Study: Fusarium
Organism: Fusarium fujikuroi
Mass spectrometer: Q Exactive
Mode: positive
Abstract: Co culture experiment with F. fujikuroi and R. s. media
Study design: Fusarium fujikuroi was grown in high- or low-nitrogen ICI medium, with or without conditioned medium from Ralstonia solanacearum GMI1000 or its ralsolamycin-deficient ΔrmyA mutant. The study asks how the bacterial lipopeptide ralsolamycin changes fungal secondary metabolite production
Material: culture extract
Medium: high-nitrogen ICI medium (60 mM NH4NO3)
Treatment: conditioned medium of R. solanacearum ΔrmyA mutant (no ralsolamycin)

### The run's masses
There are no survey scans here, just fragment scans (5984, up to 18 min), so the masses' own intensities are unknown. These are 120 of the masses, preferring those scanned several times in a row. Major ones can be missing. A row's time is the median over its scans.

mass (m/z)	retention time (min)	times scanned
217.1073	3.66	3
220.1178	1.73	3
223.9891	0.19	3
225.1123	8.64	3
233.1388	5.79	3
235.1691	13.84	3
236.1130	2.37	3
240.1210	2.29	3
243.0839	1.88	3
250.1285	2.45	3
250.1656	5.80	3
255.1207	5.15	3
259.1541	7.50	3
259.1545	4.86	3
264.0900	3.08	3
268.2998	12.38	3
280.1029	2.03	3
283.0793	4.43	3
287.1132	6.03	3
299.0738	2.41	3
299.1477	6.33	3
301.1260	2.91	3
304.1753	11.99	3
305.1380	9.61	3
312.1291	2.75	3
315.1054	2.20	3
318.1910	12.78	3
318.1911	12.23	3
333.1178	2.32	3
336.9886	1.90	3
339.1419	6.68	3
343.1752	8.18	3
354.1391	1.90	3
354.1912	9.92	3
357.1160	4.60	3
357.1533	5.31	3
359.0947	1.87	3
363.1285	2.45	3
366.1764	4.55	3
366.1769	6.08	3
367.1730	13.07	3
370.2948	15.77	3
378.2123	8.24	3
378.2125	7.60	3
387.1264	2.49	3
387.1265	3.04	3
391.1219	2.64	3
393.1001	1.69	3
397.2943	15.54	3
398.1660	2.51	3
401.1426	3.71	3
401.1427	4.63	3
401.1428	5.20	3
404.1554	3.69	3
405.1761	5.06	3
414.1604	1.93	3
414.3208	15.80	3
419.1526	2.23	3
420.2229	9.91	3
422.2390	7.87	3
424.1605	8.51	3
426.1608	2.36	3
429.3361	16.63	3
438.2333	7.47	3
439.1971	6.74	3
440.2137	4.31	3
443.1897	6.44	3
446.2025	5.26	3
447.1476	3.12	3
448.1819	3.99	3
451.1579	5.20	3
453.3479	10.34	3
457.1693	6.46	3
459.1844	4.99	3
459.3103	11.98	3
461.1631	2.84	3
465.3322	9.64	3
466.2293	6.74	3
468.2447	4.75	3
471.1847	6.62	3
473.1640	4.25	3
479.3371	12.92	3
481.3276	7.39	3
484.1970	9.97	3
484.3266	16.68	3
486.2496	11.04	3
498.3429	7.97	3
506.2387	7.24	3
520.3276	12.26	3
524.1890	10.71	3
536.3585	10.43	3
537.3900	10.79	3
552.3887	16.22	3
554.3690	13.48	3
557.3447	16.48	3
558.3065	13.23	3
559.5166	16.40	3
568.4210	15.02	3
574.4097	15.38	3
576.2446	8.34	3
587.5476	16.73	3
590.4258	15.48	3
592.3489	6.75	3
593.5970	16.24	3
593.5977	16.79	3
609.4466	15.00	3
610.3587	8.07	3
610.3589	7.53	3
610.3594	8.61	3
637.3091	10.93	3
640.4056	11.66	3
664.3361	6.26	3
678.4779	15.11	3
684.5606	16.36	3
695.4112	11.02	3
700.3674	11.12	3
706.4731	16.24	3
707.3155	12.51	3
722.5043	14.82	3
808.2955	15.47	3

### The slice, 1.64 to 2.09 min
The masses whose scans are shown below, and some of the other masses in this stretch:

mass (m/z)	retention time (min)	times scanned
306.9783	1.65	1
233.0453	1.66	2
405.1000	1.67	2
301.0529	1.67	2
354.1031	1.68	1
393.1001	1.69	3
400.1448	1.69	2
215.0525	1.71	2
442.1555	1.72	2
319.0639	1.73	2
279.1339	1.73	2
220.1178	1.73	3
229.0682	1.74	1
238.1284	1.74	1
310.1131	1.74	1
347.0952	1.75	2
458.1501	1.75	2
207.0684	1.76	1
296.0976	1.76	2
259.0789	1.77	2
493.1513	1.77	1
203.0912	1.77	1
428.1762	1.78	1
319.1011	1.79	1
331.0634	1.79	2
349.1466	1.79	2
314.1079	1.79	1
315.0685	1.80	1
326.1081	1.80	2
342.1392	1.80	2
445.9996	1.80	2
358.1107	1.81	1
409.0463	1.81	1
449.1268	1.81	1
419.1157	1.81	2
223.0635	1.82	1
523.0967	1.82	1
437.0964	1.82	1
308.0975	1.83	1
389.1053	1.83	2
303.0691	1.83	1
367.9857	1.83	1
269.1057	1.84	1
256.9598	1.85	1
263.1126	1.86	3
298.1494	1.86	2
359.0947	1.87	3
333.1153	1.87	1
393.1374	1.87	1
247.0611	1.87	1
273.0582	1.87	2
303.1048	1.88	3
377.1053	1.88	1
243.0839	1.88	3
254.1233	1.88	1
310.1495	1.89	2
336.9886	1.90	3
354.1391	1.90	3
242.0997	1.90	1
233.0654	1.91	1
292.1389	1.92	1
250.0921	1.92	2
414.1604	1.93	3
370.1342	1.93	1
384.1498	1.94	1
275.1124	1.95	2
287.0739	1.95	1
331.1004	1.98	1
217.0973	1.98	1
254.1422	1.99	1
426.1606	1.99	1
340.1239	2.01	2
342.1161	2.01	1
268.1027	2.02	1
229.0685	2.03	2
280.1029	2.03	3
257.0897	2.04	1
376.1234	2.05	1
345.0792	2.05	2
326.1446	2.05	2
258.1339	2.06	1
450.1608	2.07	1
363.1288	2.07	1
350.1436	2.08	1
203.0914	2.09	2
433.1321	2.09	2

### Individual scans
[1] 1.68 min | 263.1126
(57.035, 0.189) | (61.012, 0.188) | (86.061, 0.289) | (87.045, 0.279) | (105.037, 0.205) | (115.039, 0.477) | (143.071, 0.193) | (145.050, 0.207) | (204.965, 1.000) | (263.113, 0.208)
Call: Low-mass fragments fit 115.039 C5H7O3+, 87.045 C4H7O2+, 86.061 C4H8NO+, 57.035 C3H5O+.

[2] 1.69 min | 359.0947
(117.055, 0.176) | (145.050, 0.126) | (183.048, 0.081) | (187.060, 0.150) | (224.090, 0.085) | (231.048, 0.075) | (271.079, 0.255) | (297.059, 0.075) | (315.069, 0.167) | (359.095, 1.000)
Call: Low-mass fragments fit 117.055 C5H9O3+.

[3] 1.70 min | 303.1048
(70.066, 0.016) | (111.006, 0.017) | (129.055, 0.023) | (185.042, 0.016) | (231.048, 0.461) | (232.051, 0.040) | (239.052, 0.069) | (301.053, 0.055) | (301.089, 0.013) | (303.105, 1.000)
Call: Ion C11H20NaO8+, likely [M+Na]+ of C11H20O8; structure open.
Peak assignments:
  129.055 = C6H9O3+
  231.048 = C7H12NaO7+
  303.105 = C11H20NaO8+ (precursor)

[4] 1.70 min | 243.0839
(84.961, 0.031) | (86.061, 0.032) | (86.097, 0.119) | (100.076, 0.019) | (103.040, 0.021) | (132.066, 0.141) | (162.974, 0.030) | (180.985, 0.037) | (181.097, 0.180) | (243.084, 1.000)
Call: Low-mass fragments fit 103.040 C4H7O3+.

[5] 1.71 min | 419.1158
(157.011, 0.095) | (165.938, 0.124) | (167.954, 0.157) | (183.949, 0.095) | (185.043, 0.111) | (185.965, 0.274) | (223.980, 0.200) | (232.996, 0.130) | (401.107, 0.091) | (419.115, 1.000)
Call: Ion formula probably C15H24NaO12+. This ion alone may not settle the call.
Peak assignments:
  157.011 = C4H6NaO5+
  185.043 = C6H10NaO5+
  401.107 = C15H22NaO11+
  419.115 = C15H24NaO12+ (precursor)

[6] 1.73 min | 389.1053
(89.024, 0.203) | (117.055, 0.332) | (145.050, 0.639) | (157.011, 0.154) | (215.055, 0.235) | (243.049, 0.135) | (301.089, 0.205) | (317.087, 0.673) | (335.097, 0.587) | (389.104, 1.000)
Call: Neutral losses: C6H10O4 to 243.049. Low-mass fragments fit 117.055 C5H9O3+, 89.024 C3H5O3+.

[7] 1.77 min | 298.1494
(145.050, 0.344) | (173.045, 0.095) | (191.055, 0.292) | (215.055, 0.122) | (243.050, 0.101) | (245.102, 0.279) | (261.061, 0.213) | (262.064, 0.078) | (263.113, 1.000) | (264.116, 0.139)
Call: Ion C11H24NO8+, likely [M+NH4]+ of C11H20O8; structure open.
Peak assignments:
  145.050 = C6H9O4+
  245.102 = C11H17O6+
  263.113 = C11H19O7+

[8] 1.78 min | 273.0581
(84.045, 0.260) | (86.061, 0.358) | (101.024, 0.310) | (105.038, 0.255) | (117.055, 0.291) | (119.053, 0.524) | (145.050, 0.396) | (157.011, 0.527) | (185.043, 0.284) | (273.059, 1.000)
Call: Ion C9H14NaO8+, likely [M+Na]+ of C9H14O8; structure open.
Peak assignments:
  101.024 = C4H5O3+
  117.055 = C5H9O3+
  145.050 = C6H9O4+
  157.011 = C4H6NaO5+
  185.043 = C6H10NaO5+
  273.059 = C9H14NaO8+ (precursor)

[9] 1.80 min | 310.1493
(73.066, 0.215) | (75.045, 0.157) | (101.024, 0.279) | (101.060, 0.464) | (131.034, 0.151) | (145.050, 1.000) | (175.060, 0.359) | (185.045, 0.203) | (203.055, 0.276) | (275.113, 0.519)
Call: Ion C12H24NO8+, likely [M+NH4]+ of C12H20O8; structure open.
Peak assignments:
  73.066 = C4H9O+
  75.045 = C3H7O2+
  101.024 = C4H5O3+
  101.060 = C5H9O2+
  131.034 = C5H7O4+
  145.050 = C6H9O4+
  175.060 = C7H11O5+
  275.113 = C12H19O7+

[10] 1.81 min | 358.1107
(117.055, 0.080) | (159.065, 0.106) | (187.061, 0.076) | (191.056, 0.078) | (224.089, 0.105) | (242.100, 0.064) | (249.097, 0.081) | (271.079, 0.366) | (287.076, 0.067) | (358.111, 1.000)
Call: Ranked ion formulas (unconfirmed): C13H21NNaO9+ 0.61. The first would be C13H21NO9 as [M+Na]+. If C13H21NNaO9+: fragment formulas: 271.079 C10H16NaO7+, 249.097 C10H17O7+, 242.100 C9H17NNaO5+, 224.089 C9H15NNaO4+, 191.056 C7H11O6+, 187.061 C8H11O5+, 159.065 C7H11O4+, 117.055 C5H9O3+.

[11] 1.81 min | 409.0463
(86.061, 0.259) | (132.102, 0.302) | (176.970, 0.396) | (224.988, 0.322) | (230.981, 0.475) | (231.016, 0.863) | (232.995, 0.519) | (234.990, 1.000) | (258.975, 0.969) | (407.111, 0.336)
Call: Low-mass fragments fit 86.061 C4H8NO+.

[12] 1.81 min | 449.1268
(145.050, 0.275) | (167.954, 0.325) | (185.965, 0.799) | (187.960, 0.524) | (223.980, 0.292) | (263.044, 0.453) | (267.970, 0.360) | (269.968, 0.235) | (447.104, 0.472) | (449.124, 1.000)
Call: No confident match or formula.

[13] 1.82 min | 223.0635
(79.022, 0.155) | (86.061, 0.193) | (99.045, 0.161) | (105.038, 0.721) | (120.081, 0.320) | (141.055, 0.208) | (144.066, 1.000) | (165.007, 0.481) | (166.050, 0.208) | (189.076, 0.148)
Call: Neutral losses: H2S to 189.076. Low-mass fragments fit 144.066 C6H10NO3+, 120.081 C8H10N+, 99.045 C5H7O2+. Commonly read as 120.081 (phenylalanine immonium), though other structures fit.

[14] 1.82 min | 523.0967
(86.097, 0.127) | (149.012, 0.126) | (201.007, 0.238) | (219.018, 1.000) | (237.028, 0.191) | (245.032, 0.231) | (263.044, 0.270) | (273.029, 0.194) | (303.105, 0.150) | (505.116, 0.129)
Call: Low-mass fragments fit 86.097 C5H12N+.

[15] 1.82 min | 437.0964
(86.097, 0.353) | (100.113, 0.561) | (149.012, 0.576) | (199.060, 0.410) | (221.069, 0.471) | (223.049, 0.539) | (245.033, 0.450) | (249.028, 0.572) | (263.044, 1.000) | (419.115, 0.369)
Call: Low-mass fragments fit 100.113 C6H14N+, 86.097 C5H12N+. Commonly read as 86.097 (leucine or isoleucine immonium), though other structures fit.

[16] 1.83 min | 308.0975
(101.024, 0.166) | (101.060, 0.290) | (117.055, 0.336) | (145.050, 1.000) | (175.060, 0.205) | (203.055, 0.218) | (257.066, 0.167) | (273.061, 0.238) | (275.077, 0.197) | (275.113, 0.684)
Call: Ion formula probably C11H18NO9+.
Peak assignments:
  101.024 = C4H5O3+
  101.060 = C5H9O2+
  117.055 = C5H9O3+
  145.050 = C6H9O4+
  175.060 = C7H11O5+
  203.055 = C8H11O6+
  273.061 = C11H13O8+

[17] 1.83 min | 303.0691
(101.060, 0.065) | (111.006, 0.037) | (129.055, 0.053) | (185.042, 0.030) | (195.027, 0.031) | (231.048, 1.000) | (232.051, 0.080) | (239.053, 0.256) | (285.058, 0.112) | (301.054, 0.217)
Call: Ion C10H16NaO9+, likely [M+Na]+ of C10H16O9; structure open.
Peak assignments:
  101.060 = C5H9O2+
  129.055 = C6H9O3+
  231.048 = C7H12NaO7+
  239.053 = C9H12NaO6+
  285.058 = C10H14NaO8+

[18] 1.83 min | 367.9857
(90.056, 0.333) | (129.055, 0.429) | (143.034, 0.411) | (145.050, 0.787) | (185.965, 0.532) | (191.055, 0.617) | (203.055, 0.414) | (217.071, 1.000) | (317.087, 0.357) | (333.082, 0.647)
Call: Low-mass fragments fit 90.056 C3H8NO2+.

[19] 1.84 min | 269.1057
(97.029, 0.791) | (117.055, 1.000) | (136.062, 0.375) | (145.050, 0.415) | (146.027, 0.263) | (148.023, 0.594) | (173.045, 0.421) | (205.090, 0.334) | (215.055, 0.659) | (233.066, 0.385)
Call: Neutral losses: CH2O2 + H2O to 205.090. Low-mass fragments fit 117.055 C5H9O3+, 97.029 C5H5O2+.

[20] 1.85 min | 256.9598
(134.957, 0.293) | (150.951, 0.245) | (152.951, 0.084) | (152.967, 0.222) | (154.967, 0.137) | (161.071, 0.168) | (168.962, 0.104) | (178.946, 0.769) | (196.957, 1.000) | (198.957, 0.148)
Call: Reads as inorganic or metal-containing ion.

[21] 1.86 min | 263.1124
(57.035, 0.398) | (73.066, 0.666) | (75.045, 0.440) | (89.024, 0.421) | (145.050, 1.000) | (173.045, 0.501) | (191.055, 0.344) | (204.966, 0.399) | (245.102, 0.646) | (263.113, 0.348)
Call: Comes out with scan 7, and together they fit one molecule, C11H20O8, as [M+NH4]+ there and [M+H-H2O]+ here. From this scan alone: Neutral losses: H2O to 245.102. Low-mass fragments fit 89.024 C3H5O3+, 75.045 C3H7O2+, 73.066 C4H9O+, 57.035 C3H5O+.

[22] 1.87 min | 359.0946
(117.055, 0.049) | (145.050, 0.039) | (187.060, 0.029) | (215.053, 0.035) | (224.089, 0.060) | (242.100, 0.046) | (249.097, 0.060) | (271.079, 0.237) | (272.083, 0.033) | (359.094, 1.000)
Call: Low-mass fragments fit 117.055 C5H9O3+. Ranked ion formulas (unconfirmed): C13H20NaO10+ 0.20.

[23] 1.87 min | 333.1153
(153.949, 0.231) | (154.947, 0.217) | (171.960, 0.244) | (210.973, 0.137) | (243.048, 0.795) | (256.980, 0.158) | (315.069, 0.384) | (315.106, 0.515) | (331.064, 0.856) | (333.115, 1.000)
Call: Ion formula probably C12H22NaO9+.

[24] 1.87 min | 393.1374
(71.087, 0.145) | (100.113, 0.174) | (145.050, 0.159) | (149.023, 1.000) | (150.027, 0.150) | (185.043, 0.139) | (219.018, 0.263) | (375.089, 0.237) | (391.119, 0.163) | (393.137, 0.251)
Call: Low-mass fragments fit 100.113 C6H14N+, 71.087 C5H11+.

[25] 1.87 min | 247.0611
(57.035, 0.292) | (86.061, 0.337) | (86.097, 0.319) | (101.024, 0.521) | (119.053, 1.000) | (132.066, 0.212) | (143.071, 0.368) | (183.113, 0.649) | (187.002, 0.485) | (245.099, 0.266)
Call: Low-mass fragments fit 132.066 C5H10NO3+, 101.024 C4H5O3+, 86.097 C5H12N+, 86.061 C4H8NO+, 57.035 C3H5O+. Commonly read as 86.097 (leucine or isoleucine immonium), though other structures fit.

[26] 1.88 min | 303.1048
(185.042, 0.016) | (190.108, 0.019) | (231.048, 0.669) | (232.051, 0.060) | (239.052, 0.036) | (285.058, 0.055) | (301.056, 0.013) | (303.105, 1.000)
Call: Ion C11H20NaO8+, likely [M+Na]+ of C11H20O8; structure open.
Peak assignments:
  231.048 = C7H12NaO7+
  303.105 = C11H20NaO8+ (precursor)

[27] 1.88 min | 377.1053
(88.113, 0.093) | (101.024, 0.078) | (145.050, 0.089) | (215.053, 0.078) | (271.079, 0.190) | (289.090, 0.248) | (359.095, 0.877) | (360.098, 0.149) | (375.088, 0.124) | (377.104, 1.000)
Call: Neutral losses: H2O to 359.095. Low-mass fragments fit 101.024 C4H5O3+, 88.113 C5H14N+.

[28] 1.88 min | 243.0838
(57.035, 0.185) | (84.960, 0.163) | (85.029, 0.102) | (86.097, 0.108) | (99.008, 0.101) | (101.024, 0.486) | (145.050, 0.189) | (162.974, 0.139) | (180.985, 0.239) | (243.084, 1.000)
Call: Low-mass fragments fit 101.024 C4H5O3+, 85.029 C4H5O2+, 57.035 C3H5O+.

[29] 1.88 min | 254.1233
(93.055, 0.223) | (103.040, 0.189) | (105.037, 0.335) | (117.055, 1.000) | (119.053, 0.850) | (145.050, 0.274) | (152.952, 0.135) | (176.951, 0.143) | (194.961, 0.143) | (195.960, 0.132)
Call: Ion formula probably C9H20NO7+.
Peak assignments:
  93.055 = C3H9O3+
  103.040 = C4H7O3+
  117.055 = C5H9O3+
  145.050 = C6H9O4+

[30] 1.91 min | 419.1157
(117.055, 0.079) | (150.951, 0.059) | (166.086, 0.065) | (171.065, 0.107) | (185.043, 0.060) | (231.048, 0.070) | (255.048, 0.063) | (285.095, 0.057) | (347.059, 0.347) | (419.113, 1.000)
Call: Low-mass fragments fit 117.055 C5H9O3+.

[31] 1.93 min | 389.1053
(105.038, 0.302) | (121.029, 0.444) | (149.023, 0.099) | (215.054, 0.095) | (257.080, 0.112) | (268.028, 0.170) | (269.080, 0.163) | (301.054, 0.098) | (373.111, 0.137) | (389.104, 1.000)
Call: Ion C14H22NaO11+, likely [M+Na]+ of C14H22O11; structure open. This ion alone may not settle the call.
Peak assignments:
  121.029 = C7H5O2+
  149.023 = C8H5O3+
  215.054 = C7H12NaO6+
  301.054 = C10H14NaO9+
  389.104 = C14H22NaO11+ (precursor)

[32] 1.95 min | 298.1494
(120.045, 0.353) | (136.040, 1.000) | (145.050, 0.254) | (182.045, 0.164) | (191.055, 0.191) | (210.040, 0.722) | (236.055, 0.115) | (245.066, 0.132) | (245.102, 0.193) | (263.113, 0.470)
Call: Composition C11H24NO8+; not identified further.
Peak assignments:
  145.050 = C6H9O4+
  182.045 = C8H8NO4+
  245.102 = C11H17O6+
  263.113 = C11H19O7+

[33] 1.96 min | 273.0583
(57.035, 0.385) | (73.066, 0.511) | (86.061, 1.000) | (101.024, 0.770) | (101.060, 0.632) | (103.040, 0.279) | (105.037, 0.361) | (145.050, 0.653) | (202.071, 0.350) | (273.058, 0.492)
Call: Low-mass fragments fit 103.040 C4H7O3+, 101.060 C5H9O2+, 101.024 C4H5O3+, 86.061 C4H8NO+, 73.066 C4H9O+, 57.035 C3H5O+.

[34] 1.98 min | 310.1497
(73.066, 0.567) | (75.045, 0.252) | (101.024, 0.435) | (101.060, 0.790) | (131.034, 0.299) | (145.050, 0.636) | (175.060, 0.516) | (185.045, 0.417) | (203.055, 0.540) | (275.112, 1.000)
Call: Ion C12H24NO8+, likely [M+NH4]+ of C12H20O8; structure open.
Peak assignments:
  73.066 = C4H9O+
  75.045 = C3H7O2+
  101.024 = C4H5O3+
  101.060 = C5H9O2+
  131.034 = C5H7O4+
  145.050 = C6H9O4+
  175.060 = C7H11O5+
  275.112 = C12H19O7+

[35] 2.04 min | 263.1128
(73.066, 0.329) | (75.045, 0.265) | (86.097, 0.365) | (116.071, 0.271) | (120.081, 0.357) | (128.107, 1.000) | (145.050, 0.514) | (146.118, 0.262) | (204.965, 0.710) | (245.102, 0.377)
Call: This mass peaks at the same time as that of scan 7, and together they fit one molecule, C11H20O8, as [M+NH4]+ there and [M+H-H2O]+ here. Without that clue: Low-mass fragments fit 120.081 C8H10N+, 116.071 C5H10NO2+, 86.097 C5H12N+, 75.045 C3H7O2+, 73.066 C4H9O+. Commonly read as 120.081 (phenylalanine immonium), 86.097 (leucine or isoleucine immonium), though other structures fit.

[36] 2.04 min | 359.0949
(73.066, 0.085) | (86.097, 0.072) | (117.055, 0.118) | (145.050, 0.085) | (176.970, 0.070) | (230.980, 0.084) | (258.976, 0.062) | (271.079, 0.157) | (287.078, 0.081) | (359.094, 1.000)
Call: Low-mass fragments fit 117.055 C5H9O3+, 86.097 C5H12N+, 73.066 C4H9O+. Commonly read as 86.097 (leucine or isoleucine immonium), though other structures fit. Ranked ion formulas (unconfirmed): C11H23N2O7S2+ 0.08.

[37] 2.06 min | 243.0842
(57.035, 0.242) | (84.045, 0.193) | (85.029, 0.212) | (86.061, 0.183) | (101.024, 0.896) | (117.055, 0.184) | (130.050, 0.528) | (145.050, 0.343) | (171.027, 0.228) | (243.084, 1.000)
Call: Low-mass fragments fit 117.055 C5H9O3+, 101.024 C4H5O3+, 86.061 C4H8NO+, 85.029 C4H5O2+, 84.045 C4H6NO+, 57.035 C3H5O+. Commonly read as 84.045 (glutamate or glutamine fragment), though other structures fit.

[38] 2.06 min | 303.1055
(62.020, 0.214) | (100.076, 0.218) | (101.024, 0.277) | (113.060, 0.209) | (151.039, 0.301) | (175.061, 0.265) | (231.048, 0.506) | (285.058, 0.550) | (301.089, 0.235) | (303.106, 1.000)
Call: Ion formula probably C11H20NaO8+. This scan alone may not settle the call.
Peak assignments:
  101.024 = C4H5O3+
  113.060 = C6H9O2+
  151.039 = C8H7O3+
  175.061 = C7H11O5+
  231.048 = C7H12NaO7+
  303.106 = C11H20NaO8+ (precursor)

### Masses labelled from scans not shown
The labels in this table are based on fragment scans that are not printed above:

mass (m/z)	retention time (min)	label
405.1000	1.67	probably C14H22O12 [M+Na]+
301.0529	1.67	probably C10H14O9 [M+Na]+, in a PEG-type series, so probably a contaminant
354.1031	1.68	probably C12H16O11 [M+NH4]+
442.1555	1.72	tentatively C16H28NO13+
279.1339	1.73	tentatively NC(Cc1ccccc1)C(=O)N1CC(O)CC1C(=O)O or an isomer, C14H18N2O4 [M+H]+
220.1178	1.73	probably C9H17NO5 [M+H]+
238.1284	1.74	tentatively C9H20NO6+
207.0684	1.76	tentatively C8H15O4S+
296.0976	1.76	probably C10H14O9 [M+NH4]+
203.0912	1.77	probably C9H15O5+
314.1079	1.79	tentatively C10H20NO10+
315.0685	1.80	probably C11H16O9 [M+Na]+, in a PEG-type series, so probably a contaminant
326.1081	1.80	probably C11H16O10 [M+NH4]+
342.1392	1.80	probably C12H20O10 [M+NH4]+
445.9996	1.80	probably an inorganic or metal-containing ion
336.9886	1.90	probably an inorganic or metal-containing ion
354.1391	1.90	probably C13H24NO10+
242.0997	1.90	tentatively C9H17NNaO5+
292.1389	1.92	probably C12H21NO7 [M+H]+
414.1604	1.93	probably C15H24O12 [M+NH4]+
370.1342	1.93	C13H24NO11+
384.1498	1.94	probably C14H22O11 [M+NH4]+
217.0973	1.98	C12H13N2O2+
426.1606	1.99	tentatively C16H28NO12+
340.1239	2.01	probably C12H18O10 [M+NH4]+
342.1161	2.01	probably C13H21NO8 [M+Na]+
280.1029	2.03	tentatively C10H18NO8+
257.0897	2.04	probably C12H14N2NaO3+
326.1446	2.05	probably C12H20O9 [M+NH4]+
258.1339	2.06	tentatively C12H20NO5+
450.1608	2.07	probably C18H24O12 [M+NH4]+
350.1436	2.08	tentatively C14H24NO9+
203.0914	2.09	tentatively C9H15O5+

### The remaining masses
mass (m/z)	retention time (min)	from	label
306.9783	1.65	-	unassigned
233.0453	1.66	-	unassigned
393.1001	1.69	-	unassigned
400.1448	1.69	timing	probably [M+NH4]+ of the molecule that gives 405.1000 (C14H22O12)
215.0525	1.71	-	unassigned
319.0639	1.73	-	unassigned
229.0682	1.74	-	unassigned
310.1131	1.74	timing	probably [M+NH4]+ of the molecule that gives 315.0685 (C11H16O9), in a PEG-type series, so probably a contaminant
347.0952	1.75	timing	probably [M+Na]+ of the molecule that gives 342.1392 (C12H20O10)
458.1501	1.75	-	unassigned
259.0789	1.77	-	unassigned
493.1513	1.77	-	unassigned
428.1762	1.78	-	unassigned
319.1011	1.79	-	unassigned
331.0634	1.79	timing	probably [M+Na]+ of the molecule that gives 326.1081 (C11H16O10)
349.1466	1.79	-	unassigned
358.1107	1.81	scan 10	unassigned
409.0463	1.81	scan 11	unassigned
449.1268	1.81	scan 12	unassigned
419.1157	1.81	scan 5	tentatively C15H24NaO12+
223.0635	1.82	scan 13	unassigned
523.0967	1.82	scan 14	unassigned
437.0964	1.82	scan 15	unassigned
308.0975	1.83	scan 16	tentatively C11H18NO9+
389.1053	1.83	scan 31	probably C14H22O11 [M+Na]+, in a PEG-type series, so probably a contaminant
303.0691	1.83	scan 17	probably C10H16O9 [M+Na]+
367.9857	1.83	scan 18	unassigned
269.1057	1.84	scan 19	unassigned
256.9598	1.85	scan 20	probably an inorganic or metal-containing ion
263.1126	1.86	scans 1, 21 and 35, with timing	probably [M+H-H2O]+ of the molecule that gives 298.1494 (C11H20O8)
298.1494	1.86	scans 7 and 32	probably C11H20O8 [M+NH4]+
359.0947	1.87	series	probably an ethoxylated polymer, one of a series 44.026 Da apart in neutral mass
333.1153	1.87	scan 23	tentatively C12H22NaO9+
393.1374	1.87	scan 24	unassigned
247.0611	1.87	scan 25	unassigned
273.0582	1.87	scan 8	probably C9H14O8 [M+Na]+
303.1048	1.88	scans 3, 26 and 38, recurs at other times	probably C11H20O8 [M+Na]+ (perhaps background, or a peak's tail)
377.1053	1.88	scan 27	unassigned
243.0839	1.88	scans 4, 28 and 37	unassigned
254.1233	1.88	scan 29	tentatively C9H20NO7+
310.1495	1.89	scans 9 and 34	probably C12H20O8 [M+NH4]+
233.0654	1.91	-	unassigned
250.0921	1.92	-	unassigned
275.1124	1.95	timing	probably [M+H-H2O]+ of the molecule that gives 310.1495 (C12H20O8)
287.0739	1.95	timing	probably [M+H-2H2O]+ of the molecule that gives 340.1239 (C12H18O10)
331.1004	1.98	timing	probably [M+Na]+ of the molecule that gives 326.1446 (C12H20O9)
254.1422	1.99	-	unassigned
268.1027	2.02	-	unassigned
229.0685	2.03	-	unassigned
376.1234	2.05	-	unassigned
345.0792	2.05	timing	probably [M+Na]+ of the molecule that gives 340.1239 (C12H18O10)
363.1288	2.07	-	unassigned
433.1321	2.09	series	probably an ethoxylated polymer, one of a series 44.026 Da apart in neutral mass

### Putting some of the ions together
- At 1.67 min, 2 masses probably come from one molecule, C14H22O12: 405.1000 [M+Na]+ and 400.1448 [M+NH4]+.
- At 1.80 min, 2 masses probably come from one molecule, C11H16O9, in a PEG-type series, so probably a contaminant: 315.0685 [M+Na]+ and 310.1131 [M+NH4]+.
- At 1.80 min, 2 masses probably come from one molecule, C11H16O10: 326.1081 [M+NH4]+ and 331.0634 [M+Na]+.
- At 1.80 min, 2 masses probably come from one molecule, C12H20O10: 342.1392 [M+NH4]+ and 347.0952 [M+Na]+.
- At 1.86 min, 2 masses probably come from one molecule, C11H20O8: 298.1494 [M+NH4]+ and 263.1126 [M+H-H2O]+.
- At 1.89 min, 2 masses probably come from one molecule, C12H20O8: 310.1495 [M+NH4]+ and 275.1124 [M+H-H2O]+.
- At 2.01 min, 3 masses probably come from one molecule, C12H18O10: 340.1239 [M+NH4]+, 345.0792 [M+Na]+ and 287.0739 [M+H-2H2O]+.
- At 2.05 min, 2 masses probably come from one molecule, C12H20O9: 326.1446 [M+NH4]+ and 331.1004 [M+Na]+.